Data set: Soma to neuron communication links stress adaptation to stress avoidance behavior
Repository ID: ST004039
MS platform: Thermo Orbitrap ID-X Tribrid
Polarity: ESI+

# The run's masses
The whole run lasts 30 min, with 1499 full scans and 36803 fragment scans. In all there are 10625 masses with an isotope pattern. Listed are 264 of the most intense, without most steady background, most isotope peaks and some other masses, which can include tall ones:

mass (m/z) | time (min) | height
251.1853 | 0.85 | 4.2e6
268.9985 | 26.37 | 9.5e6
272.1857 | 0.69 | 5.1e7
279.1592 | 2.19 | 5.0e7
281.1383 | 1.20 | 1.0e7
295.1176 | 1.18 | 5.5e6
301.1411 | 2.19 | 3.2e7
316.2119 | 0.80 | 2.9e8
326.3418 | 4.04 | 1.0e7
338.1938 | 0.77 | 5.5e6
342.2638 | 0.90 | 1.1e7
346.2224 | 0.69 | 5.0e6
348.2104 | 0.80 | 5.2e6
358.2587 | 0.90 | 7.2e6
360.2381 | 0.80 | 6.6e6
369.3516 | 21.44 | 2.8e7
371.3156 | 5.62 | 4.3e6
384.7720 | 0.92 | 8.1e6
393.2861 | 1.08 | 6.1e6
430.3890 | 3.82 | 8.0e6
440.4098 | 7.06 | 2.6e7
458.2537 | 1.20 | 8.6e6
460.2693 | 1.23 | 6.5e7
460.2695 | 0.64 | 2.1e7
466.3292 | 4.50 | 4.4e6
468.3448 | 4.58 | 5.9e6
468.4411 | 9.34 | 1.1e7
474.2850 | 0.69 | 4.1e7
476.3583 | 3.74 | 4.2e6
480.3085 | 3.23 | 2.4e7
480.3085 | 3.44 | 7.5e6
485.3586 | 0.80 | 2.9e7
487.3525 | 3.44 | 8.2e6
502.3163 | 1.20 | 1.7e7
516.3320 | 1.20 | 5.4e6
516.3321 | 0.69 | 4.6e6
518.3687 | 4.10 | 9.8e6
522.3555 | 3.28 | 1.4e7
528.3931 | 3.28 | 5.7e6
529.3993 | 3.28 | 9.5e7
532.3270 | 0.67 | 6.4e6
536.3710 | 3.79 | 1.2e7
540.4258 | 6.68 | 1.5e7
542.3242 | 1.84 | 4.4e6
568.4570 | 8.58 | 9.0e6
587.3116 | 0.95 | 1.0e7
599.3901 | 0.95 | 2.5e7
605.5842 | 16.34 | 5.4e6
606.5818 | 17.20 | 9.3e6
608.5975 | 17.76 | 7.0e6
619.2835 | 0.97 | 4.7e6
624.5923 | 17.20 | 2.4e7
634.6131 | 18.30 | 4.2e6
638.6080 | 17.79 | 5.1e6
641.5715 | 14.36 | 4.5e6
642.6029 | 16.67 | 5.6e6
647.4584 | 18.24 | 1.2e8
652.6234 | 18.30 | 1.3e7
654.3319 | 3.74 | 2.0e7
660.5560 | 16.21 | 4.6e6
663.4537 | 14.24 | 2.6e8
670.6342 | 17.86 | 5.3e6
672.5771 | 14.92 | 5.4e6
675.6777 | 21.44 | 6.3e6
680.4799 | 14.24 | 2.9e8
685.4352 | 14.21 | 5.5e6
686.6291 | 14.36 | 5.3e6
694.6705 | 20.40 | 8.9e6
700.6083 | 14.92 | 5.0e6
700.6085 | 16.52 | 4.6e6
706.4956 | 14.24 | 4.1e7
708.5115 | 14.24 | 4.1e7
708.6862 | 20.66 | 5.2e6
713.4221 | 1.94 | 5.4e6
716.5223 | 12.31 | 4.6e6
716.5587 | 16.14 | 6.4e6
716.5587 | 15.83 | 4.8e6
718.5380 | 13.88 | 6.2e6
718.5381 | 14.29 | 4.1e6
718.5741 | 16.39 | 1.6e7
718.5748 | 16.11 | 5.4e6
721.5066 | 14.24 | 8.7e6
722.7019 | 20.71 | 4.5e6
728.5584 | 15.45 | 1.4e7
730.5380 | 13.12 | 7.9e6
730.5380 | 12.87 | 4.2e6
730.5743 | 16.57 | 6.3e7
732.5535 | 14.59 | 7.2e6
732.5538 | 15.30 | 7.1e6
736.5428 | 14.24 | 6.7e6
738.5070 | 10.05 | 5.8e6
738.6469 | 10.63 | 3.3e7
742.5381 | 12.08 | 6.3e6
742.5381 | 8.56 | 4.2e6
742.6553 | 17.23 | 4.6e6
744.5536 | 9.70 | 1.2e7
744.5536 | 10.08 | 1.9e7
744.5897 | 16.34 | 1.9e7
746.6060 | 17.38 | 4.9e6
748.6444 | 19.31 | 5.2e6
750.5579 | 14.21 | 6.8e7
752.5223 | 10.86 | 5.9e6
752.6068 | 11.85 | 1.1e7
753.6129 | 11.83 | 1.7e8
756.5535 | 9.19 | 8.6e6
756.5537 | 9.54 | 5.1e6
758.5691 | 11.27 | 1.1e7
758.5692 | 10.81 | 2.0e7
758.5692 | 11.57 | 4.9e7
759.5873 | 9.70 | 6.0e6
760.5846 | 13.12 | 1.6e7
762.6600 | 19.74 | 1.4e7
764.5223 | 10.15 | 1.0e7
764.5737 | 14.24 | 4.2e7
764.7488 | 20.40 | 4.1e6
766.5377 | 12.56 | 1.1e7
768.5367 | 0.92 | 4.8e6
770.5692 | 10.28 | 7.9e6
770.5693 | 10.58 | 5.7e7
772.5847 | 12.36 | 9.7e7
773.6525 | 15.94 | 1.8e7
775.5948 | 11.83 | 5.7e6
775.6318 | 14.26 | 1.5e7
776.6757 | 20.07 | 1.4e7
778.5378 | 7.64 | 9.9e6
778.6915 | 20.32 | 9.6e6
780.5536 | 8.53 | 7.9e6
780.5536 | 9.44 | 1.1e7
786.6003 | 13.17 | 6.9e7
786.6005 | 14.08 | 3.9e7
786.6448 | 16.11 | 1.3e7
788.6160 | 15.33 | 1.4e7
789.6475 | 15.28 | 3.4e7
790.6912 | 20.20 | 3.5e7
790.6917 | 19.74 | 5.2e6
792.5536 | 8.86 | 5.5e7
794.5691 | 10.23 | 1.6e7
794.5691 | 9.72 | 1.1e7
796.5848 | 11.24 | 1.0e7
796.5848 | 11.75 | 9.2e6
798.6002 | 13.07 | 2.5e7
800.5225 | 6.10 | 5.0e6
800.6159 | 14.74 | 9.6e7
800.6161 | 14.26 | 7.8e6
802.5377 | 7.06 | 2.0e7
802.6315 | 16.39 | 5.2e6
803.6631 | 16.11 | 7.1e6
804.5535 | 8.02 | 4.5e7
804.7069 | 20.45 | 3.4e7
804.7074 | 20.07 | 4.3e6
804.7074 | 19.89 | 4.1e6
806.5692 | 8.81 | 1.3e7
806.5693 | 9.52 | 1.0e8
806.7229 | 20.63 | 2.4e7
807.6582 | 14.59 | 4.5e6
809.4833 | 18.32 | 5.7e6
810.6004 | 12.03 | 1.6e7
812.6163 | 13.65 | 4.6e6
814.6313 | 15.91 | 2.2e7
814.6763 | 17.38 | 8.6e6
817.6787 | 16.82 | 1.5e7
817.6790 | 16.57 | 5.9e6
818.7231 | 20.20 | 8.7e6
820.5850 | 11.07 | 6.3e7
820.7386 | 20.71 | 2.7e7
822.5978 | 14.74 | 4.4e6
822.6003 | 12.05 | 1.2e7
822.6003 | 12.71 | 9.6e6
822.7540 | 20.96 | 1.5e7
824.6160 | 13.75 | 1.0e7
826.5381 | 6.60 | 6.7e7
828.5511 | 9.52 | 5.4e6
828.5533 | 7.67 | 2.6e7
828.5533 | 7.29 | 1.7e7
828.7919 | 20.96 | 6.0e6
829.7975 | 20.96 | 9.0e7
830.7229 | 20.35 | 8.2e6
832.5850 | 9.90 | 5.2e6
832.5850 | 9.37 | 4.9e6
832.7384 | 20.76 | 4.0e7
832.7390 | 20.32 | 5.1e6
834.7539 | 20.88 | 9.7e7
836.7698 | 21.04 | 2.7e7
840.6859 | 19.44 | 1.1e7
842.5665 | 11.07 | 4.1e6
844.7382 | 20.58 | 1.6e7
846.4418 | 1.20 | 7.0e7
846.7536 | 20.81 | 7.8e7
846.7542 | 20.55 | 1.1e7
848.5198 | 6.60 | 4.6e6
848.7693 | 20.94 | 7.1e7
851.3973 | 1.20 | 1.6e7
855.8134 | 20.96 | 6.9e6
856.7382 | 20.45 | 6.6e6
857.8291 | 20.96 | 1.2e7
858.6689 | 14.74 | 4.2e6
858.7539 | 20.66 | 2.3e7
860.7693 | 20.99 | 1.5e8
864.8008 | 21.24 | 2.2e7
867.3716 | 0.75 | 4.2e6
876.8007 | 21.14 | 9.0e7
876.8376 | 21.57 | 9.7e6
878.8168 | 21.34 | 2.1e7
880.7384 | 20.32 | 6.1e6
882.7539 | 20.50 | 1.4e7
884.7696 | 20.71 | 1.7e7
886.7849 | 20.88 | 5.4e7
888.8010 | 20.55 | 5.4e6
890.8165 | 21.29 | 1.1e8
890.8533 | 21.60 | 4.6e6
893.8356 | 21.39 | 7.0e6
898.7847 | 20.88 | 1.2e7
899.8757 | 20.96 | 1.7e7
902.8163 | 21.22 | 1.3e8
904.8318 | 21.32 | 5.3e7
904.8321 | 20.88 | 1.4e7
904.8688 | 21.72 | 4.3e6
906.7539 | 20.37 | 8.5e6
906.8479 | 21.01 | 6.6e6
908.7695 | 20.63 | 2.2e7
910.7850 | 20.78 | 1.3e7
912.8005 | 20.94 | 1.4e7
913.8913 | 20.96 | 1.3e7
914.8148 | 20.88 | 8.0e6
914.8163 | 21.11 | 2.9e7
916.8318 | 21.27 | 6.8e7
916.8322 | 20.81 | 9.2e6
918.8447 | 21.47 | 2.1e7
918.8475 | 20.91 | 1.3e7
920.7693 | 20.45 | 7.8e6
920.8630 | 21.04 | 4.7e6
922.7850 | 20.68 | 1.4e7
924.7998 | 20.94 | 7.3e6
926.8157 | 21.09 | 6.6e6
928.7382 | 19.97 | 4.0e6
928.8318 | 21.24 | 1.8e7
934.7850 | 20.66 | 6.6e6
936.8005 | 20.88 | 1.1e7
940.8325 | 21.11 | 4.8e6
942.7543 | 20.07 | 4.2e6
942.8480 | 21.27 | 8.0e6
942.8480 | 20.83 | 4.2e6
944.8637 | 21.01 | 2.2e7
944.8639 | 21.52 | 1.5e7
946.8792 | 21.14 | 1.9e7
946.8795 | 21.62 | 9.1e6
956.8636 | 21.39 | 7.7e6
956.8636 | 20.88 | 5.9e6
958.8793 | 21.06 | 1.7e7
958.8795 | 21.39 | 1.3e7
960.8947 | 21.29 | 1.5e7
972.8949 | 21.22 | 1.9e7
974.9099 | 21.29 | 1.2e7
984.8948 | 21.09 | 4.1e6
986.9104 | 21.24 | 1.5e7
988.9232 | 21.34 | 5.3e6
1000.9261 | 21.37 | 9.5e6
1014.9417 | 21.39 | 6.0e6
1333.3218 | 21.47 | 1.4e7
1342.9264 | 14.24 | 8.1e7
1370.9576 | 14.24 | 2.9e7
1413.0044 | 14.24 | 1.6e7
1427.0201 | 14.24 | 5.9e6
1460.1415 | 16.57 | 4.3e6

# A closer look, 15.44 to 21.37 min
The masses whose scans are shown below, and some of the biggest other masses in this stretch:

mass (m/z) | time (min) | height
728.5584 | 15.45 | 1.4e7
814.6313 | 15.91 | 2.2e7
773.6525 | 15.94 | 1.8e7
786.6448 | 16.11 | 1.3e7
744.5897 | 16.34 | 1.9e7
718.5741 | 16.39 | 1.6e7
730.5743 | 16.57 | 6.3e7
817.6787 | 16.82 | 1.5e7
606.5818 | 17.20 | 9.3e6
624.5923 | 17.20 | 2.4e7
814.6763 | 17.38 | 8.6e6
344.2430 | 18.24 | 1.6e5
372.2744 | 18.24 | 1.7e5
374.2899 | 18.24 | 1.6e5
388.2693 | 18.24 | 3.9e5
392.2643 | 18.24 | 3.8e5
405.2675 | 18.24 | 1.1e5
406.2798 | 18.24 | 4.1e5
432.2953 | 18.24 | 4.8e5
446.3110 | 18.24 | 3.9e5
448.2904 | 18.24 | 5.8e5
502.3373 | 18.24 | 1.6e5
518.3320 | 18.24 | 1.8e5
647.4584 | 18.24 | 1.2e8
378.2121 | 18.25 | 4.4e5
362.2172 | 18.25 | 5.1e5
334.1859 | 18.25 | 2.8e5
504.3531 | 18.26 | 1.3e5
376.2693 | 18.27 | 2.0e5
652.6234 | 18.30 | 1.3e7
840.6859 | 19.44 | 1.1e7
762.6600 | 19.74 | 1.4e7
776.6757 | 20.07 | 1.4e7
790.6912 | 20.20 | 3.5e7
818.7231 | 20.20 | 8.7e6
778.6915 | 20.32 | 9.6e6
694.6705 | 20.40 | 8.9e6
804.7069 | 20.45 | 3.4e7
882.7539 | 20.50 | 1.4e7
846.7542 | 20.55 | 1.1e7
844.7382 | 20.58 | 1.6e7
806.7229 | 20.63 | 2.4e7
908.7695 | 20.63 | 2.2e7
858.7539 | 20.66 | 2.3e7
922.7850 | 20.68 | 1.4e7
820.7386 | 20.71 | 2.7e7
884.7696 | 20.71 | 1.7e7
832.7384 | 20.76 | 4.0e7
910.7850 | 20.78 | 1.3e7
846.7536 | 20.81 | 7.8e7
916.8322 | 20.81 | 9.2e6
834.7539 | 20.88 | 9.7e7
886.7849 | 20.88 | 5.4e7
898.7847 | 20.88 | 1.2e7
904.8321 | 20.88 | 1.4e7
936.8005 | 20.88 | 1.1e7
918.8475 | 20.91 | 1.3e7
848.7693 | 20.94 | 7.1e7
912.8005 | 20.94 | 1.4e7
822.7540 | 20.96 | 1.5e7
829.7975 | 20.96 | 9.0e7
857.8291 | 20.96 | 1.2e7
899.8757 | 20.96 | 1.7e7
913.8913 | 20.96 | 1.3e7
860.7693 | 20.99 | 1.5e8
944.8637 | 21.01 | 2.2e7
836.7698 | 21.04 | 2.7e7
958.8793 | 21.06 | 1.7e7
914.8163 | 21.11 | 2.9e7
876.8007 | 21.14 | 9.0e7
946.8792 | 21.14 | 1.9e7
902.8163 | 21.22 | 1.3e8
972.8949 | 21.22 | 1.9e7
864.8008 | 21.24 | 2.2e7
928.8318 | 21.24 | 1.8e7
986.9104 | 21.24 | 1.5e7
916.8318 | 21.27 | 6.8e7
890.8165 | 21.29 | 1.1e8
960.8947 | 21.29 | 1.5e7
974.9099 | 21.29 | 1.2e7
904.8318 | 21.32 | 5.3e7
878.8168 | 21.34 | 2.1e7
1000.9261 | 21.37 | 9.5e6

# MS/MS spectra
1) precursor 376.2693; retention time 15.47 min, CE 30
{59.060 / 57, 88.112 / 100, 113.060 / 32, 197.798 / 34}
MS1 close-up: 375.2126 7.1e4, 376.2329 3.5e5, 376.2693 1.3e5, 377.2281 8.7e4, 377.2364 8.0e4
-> Tentative composition C19H38NO6+. This scan alone may not settle the call. Confidence 0.90. The spectrum may be mixed.

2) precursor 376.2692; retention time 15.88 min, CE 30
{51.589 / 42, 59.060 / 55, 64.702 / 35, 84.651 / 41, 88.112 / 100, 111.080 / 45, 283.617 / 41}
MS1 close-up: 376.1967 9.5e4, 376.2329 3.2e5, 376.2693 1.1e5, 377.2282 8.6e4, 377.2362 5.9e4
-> Tentative composition C19H38NO6+. This ion alone may not settle the call. Some main peaks are unassigned, so the spectrum may be mixed. The spectrum may be mixed.

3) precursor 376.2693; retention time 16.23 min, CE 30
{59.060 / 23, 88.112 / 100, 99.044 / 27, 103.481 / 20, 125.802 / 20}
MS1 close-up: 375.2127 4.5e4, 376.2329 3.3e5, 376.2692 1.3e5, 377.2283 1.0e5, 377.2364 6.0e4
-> Tentative composition C19H38NO6+. This scan alone may not settle the call. Confidence 0.88. The spectrum may be mixed.

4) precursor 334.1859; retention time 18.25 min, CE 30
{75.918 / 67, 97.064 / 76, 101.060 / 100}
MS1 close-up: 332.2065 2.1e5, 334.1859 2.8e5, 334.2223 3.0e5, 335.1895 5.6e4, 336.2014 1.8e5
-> Composition C15H28NO7+; not identified further. This scan alone may not settle the call. Confidence 0.94. The spectrum may be mixed.

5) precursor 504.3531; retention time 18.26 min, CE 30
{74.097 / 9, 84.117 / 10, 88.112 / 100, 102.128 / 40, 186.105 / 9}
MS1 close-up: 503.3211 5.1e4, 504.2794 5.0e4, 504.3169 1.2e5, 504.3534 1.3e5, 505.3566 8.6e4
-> By mass alone: 102.128 C6H16N+, 88.112 C5H14N+. The spectrum may be mixed.

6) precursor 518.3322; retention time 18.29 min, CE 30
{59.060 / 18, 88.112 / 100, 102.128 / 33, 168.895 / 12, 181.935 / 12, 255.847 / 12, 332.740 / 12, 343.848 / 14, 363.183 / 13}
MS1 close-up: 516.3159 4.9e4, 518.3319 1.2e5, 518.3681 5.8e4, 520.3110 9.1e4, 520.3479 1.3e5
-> By mass alone: 102.128 C6H16N+, 88.112 C5H14N+, 59.060 C2H7N2+. Tentative formulas, best first: C26H48NO9+, score 0.14.

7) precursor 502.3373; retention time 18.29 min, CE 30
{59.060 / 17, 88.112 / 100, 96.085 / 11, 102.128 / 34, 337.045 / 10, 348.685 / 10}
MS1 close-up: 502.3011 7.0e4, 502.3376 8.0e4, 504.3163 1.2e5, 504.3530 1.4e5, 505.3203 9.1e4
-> By mass alone: 102.128 C6H16N+, 88.112 C5H14N+, 59.060 C2H7N2+.

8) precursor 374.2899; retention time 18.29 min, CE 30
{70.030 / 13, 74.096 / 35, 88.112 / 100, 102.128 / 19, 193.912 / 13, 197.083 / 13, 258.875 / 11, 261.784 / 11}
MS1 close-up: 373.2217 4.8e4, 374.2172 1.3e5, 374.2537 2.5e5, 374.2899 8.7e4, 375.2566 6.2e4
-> Tentative composition C20H40NO5+. Confidence 0.63. The spectrum may be mixed.
Structure candidates for C20H36O5 [M+NH4]+, most likely first:
  PGF1alpha (LMFA03010137), CCCCCC(O)C=CC1C(O)CC(O)C1CCCCCCC(=O)O 26%
  other 74%

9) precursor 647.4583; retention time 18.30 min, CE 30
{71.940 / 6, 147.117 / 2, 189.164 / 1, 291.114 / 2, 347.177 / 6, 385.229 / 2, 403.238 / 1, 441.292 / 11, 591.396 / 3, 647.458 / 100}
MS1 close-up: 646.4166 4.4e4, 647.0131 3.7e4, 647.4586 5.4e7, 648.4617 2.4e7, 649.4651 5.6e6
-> Precursor loses C4H8 to 591.396. Tentatively Irgafos 168, CC(C)(C)c1ccc(OP(Oc2ccc(C(C)(C)C)cc2C(C)(C)C)Oc2ccc(C(C)(C)C)cc2C(C)(C)C)c(C(C)(C)C)c1 (C42H63O3P, [M+H]+). Confidence 0.60. Likely class: Benzene and substituted derivatives.
Structure candidates for C42H63O3P [M+H]+, most likely first:
  Irgafos 168, CC(C)(C)c1ccc(OP(Oc2ccc(C(C)(C)C)cc2C(C)(C)C)Oc2ccc(C(C)(C)C)cc2C(C)(C)C)c(C(C)(C)C)c1 60%
  tris(3,5-ditert-butylphenyl) phosphite, CC(C)(C)c1cc(OP(Oc2cc(C(C)(C)C)cc(C(C)(C)C)c2)Oc2cc(C(C)(C)C)cc(C(C)(C)C)c2)cc(C(C)(C)C)c1 4%
  other 36%

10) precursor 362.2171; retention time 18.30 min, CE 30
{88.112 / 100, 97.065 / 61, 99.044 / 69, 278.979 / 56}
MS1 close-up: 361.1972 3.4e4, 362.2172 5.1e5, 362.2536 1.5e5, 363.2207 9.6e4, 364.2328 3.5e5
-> Tentative composition C17H32NO7+. Confidence 0.64.

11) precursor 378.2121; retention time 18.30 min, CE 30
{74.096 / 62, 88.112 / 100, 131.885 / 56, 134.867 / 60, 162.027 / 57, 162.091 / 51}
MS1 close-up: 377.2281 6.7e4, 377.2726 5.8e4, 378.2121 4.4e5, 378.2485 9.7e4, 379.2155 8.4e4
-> Tentative composition C17H32NO8+. This scan alone may not settle the call. Confidence 0.83.

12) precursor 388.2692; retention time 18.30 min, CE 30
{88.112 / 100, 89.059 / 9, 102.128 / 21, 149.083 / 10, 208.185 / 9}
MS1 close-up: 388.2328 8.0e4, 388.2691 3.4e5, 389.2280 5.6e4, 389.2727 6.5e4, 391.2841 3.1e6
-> Tentative composition C20H38NO6+. This scan alone may not settle the call. Confidence 0.73.

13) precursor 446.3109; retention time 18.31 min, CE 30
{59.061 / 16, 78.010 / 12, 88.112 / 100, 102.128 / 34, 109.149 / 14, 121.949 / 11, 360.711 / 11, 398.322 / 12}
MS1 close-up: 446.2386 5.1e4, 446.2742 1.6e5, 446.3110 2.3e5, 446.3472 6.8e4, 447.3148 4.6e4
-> By mass alone: 102.128 C6H16N+, 88.112 C5H14N+, 59.061 C2H7N2+. The spectrum may be mixed.

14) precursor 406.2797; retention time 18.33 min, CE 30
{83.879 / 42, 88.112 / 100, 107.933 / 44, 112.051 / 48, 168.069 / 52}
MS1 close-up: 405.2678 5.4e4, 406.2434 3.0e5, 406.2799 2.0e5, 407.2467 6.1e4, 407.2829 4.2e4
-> Tentative composition C20H40NO7+. This ion alone may not settle the call. The spectrum may be mixed.

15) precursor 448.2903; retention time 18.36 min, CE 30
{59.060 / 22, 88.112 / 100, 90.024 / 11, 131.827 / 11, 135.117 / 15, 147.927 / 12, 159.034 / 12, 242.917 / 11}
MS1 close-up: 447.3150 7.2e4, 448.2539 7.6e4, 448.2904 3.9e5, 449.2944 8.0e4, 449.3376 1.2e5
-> By mass alone: 88.112 C5H14N+, 59.060 C2H7N2+.

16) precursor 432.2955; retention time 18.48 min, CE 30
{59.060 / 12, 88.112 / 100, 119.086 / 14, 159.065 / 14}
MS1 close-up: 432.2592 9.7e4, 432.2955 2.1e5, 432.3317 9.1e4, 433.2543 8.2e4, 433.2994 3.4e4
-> Tentative composition C22H42NO7+. This scan alone may not settle the call. Confidence 0.88. The spectrum may be mixed.

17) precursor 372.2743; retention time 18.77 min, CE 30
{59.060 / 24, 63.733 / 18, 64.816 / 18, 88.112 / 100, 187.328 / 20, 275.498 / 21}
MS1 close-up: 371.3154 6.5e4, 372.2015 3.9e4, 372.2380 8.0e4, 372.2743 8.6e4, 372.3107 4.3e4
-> Tentative composition C20H38NO5+. This scan alone may not settle the call. Some main peaks are unassigned, so the spectrum may be mixed. The spectrum may be mixed.

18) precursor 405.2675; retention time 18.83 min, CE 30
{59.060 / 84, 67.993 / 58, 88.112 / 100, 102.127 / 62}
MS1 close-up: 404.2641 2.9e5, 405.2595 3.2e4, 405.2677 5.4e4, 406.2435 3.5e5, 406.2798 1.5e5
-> Tentative composition C20H38NO7+. What was isolated is the M+1 isotope of that ion. Confidence 0.86. The spectrum may be mixed.

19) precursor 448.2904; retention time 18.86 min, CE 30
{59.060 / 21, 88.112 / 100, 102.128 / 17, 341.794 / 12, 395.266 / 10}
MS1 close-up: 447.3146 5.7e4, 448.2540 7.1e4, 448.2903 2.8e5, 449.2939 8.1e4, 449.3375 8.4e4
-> By mass alone: 102.128 C6H16N+, 88.112 C5H14N+, 59.060 C2H7N2+.

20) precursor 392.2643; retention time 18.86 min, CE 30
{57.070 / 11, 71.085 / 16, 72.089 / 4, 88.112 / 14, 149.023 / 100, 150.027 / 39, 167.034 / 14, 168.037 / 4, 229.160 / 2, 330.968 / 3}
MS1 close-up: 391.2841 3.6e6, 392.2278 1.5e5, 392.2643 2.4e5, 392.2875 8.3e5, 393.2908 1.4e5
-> Tentative composition C19H38NO7+. This ion alone may not settle the call. Confidence 0.78. The spectrum may be mixed.

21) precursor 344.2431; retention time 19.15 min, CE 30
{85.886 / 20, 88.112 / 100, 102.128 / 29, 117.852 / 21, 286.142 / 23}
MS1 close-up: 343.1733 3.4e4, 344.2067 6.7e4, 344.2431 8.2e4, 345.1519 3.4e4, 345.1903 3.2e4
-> Composition C18H34NO5+; not identified further. Confidence 0.92.

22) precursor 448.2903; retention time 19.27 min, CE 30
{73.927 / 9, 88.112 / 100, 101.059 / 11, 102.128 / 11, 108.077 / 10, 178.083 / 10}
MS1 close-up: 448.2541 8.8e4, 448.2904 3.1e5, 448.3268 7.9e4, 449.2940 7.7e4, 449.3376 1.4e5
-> By mass alone: 102.128 C6H16N+, 88.112 C5H14N+. Tentative formulas, best first: C22H42NO8+, score 0.63.

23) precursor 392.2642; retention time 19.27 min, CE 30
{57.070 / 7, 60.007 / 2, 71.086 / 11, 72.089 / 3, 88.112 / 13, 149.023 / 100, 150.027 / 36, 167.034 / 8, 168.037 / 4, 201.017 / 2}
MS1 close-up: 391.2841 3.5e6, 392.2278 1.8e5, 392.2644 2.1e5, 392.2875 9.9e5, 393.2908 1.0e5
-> Tentative composition C19H38NO7+. This ion alone may not settle the call. Confidence 0.82. The spectrum may be mixed.

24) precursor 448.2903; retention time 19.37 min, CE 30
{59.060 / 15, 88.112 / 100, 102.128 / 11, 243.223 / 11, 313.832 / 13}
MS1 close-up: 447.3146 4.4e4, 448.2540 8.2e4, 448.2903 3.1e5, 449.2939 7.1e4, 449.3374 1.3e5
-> By mass alone: 88.112 C5H14N+, 59.060 C2H7N2+.

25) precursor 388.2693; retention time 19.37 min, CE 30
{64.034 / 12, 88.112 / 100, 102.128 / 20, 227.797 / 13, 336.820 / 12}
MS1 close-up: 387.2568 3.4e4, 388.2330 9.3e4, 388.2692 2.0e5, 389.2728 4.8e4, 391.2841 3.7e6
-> Tentative composition C20H38NO6+. This scan alone may not settle the call. Confidence 0.82.
Structure candidates for C20H34O6 [M+NH4]+, most likely first:
  TXB2, CCCCCC(O)C=CC1OC(O)CC(O)C1CC=CCCCC(=O)O 10%
  other 90%

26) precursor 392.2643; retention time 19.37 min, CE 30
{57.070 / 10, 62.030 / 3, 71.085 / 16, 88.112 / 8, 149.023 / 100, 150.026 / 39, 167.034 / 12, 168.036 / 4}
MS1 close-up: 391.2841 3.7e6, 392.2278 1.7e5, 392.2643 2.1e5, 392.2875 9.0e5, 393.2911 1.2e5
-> Tentative composition C19H38NO7+. This ion alone may not settle the call. Confidence 0.81. The spectrum may be mixed.

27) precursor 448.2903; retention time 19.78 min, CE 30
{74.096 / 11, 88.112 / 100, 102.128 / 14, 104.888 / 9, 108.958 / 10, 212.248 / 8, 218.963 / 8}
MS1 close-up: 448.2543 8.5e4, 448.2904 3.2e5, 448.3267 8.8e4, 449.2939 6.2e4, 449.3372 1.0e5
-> By mass alone: 102.128 C6H16N+, 88.112 C5H14N+, 74.096 C4H12N+. Tentative formulas, best first: C22H42NO8+, score 0.73.

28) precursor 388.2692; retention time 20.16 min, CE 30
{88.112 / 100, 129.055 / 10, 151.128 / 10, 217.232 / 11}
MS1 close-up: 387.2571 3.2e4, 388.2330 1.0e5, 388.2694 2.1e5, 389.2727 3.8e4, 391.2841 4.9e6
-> Tentative composition C20H38NO6+. This scan alone may not settle the call. Confidence 0.77.

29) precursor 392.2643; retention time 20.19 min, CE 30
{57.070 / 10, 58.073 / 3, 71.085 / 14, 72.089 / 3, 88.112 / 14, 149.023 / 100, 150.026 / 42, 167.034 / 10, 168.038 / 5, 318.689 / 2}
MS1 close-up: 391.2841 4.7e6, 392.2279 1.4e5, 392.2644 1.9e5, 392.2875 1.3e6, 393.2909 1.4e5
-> By mass alone: 88.112 C5H14N+, 71.085 C5H11+, 57.070 C4H9+. The spectrum may be mixed.

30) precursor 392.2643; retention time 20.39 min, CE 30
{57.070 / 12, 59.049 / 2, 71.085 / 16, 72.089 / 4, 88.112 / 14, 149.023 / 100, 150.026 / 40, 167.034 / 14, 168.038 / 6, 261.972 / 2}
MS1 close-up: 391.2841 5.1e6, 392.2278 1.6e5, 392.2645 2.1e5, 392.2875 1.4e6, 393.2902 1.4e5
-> Tentative composition C19H38NO7+. This ion alone may not settle the call. Confidence 0.72. The spectrum may be mixed.

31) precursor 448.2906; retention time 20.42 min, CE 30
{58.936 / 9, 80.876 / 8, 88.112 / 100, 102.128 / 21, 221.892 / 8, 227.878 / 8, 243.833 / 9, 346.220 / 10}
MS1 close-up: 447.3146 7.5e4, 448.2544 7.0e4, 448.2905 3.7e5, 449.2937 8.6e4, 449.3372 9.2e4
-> By mass alone: 102.128 C6H16N+, 88.112 C5H14N+. Tentative formulas, best first: C22H42NO8+, score 0.47.

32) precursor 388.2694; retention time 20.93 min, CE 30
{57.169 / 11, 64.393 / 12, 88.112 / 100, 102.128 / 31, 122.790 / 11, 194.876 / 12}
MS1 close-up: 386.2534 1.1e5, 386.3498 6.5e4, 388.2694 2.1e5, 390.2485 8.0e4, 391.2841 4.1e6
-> Tentative composition C20H38NO6+. This ion alone may not settle the call. Confidence 0.66.

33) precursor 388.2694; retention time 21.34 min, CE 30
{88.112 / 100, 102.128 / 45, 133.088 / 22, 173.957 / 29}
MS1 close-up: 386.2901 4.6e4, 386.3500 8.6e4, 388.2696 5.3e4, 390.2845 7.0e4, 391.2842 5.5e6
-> Tentative composition C20H38NO6+. This scan alone may not settle the call. Confidence 0.77.

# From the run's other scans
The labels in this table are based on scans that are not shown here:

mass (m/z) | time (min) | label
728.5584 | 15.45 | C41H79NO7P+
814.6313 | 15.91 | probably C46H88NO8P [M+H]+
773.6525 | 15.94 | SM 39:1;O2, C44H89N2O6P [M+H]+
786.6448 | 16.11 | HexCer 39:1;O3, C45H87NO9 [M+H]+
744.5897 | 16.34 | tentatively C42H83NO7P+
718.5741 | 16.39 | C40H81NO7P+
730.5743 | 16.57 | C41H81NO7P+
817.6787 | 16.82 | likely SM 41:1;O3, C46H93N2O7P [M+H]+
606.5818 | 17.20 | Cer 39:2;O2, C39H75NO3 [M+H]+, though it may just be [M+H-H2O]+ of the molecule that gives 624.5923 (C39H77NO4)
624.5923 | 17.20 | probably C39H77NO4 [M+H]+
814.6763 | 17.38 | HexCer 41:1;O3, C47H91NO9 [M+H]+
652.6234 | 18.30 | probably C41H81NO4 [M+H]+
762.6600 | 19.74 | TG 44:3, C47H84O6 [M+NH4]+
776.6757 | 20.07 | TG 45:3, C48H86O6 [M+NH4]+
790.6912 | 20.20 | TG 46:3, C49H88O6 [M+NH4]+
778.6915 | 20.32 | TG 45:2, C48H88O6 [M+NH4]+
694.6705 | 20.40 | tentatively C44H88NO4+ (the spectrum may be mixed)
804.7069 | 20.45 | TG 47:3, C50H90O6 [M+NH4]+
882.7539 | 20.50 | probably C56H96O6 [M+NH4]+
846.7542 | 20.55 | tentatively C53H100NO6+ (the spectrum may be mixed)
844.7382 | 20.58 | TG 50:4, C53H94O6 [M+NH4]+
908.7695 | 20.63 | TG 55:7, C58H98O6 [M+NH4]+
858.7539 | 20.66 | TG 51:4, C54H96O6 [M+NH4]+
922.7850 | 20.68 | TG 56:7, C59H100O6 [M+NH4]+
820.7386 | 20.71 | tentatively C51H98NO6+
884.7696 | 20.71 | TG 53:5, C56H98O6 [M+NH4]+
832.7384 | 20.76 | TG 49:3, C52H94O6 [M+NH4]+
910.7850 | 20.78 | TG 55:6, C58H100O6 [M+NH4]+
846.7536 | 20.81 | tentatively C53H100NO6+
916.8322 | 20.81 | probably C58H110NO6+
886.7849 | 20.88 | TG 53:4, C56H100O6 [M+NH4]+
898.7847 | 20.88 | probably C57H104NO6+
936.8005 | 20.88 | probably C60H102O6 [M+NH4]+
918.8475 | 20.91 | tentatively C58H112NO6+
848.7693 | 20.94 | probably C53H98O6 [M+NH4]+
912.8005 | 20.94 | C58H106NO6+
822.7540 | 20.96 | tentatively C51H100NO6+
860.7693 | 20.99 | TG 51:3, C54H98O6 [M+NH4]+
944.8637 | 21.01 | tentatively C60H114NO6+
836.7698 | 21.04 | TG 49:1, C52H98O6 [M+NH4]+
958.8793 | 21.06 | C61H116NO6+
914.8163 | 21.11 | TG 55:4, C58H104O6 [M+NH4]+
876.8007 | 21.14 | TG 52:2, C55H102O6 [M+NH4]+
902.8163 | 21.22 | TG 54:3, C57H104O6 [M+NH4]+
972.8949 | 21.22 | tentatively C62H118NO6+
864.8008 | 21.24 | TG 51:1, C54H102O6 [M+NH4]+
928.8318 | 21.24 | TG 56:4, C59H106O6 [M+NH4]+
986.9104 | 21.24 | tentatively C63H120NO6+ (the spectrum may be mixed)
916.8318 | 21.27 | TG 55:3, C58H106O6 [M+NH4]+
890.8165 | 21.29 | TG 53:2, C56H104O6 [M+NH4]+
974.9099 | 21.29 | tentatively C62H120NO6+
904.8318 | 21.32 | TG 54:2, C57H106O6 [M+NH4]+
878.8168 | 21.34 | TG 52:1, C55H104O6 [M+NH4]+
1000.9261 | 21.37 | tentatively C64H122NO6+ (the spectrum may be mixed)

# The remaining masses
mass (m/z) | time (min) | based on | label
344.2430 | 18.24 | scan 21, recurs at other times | C18H34NO5+ (perhaps background, or a peak's tail)
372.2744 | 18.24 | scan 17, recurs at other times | tentatively C20H38NO5+ (the spectrum may be mixed) (perhaps background, or a peak's tail)
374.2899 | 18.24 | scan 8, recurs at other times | tentatively C20H40NO5+ (the spectrum may be mixed) (perhaps background, or a peak's tail)
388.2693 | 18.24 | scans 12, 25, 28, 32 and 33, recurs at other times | tentatively C20H38NO6+ (perhaps background, or a peak's tail)
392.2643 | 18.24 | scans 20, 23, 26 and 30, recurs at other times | tentatively C19H38NO7+ (the spectrum may be mixed) (perhaps background, or a peak's tail)
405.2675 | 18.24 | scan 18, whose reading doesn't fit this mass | not assigned
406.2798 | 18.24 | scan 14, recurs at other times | tentatively C20H40NO7+ (the spectrum may be mixed) (perhaps background, or a peak's tail)
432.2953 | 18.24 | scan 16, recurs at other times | tentatively C22H42NO7+ (the spectrum may be mixed) (perhaps background, or a peak's tail)
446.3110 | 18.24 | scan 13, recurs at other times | not assigned (perhaps background, or a peak's tail)
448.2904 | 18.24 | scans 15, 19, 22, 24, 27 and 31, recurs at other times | not assigned (perhaps background, or a peak's tail)
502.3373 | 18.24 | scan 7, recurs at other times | not assigned (perhaps background, or a peak's tail)
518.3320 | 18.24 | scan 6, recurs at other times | not assigned (perhaps background, or a peak's tail)
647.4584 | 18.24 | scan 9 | tentatively Irgafos 168, C42H63O3P [M+H]+, usually a lab contaminant
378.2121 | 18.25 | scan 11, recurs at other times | tentatively C17H32NO8+ (perhaps background, or a peak's tail)
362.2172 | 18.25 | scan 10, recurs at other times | tentatively C17H32NO7+ (perhaps background, or a peak's tail)
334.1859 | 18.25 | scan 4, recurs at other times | probably C15H28NO7+ (the spectrum may be mixed) (perhaps background, or a peak's tail)
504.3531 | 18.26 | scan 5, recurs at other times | not assigned (perhaps background, or a peak's tail)
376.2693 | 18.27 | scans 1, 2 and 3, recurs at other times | tentatively C19H38NO6+ (the spectrum may be mixed) (perhaps background, or a peak's tail)
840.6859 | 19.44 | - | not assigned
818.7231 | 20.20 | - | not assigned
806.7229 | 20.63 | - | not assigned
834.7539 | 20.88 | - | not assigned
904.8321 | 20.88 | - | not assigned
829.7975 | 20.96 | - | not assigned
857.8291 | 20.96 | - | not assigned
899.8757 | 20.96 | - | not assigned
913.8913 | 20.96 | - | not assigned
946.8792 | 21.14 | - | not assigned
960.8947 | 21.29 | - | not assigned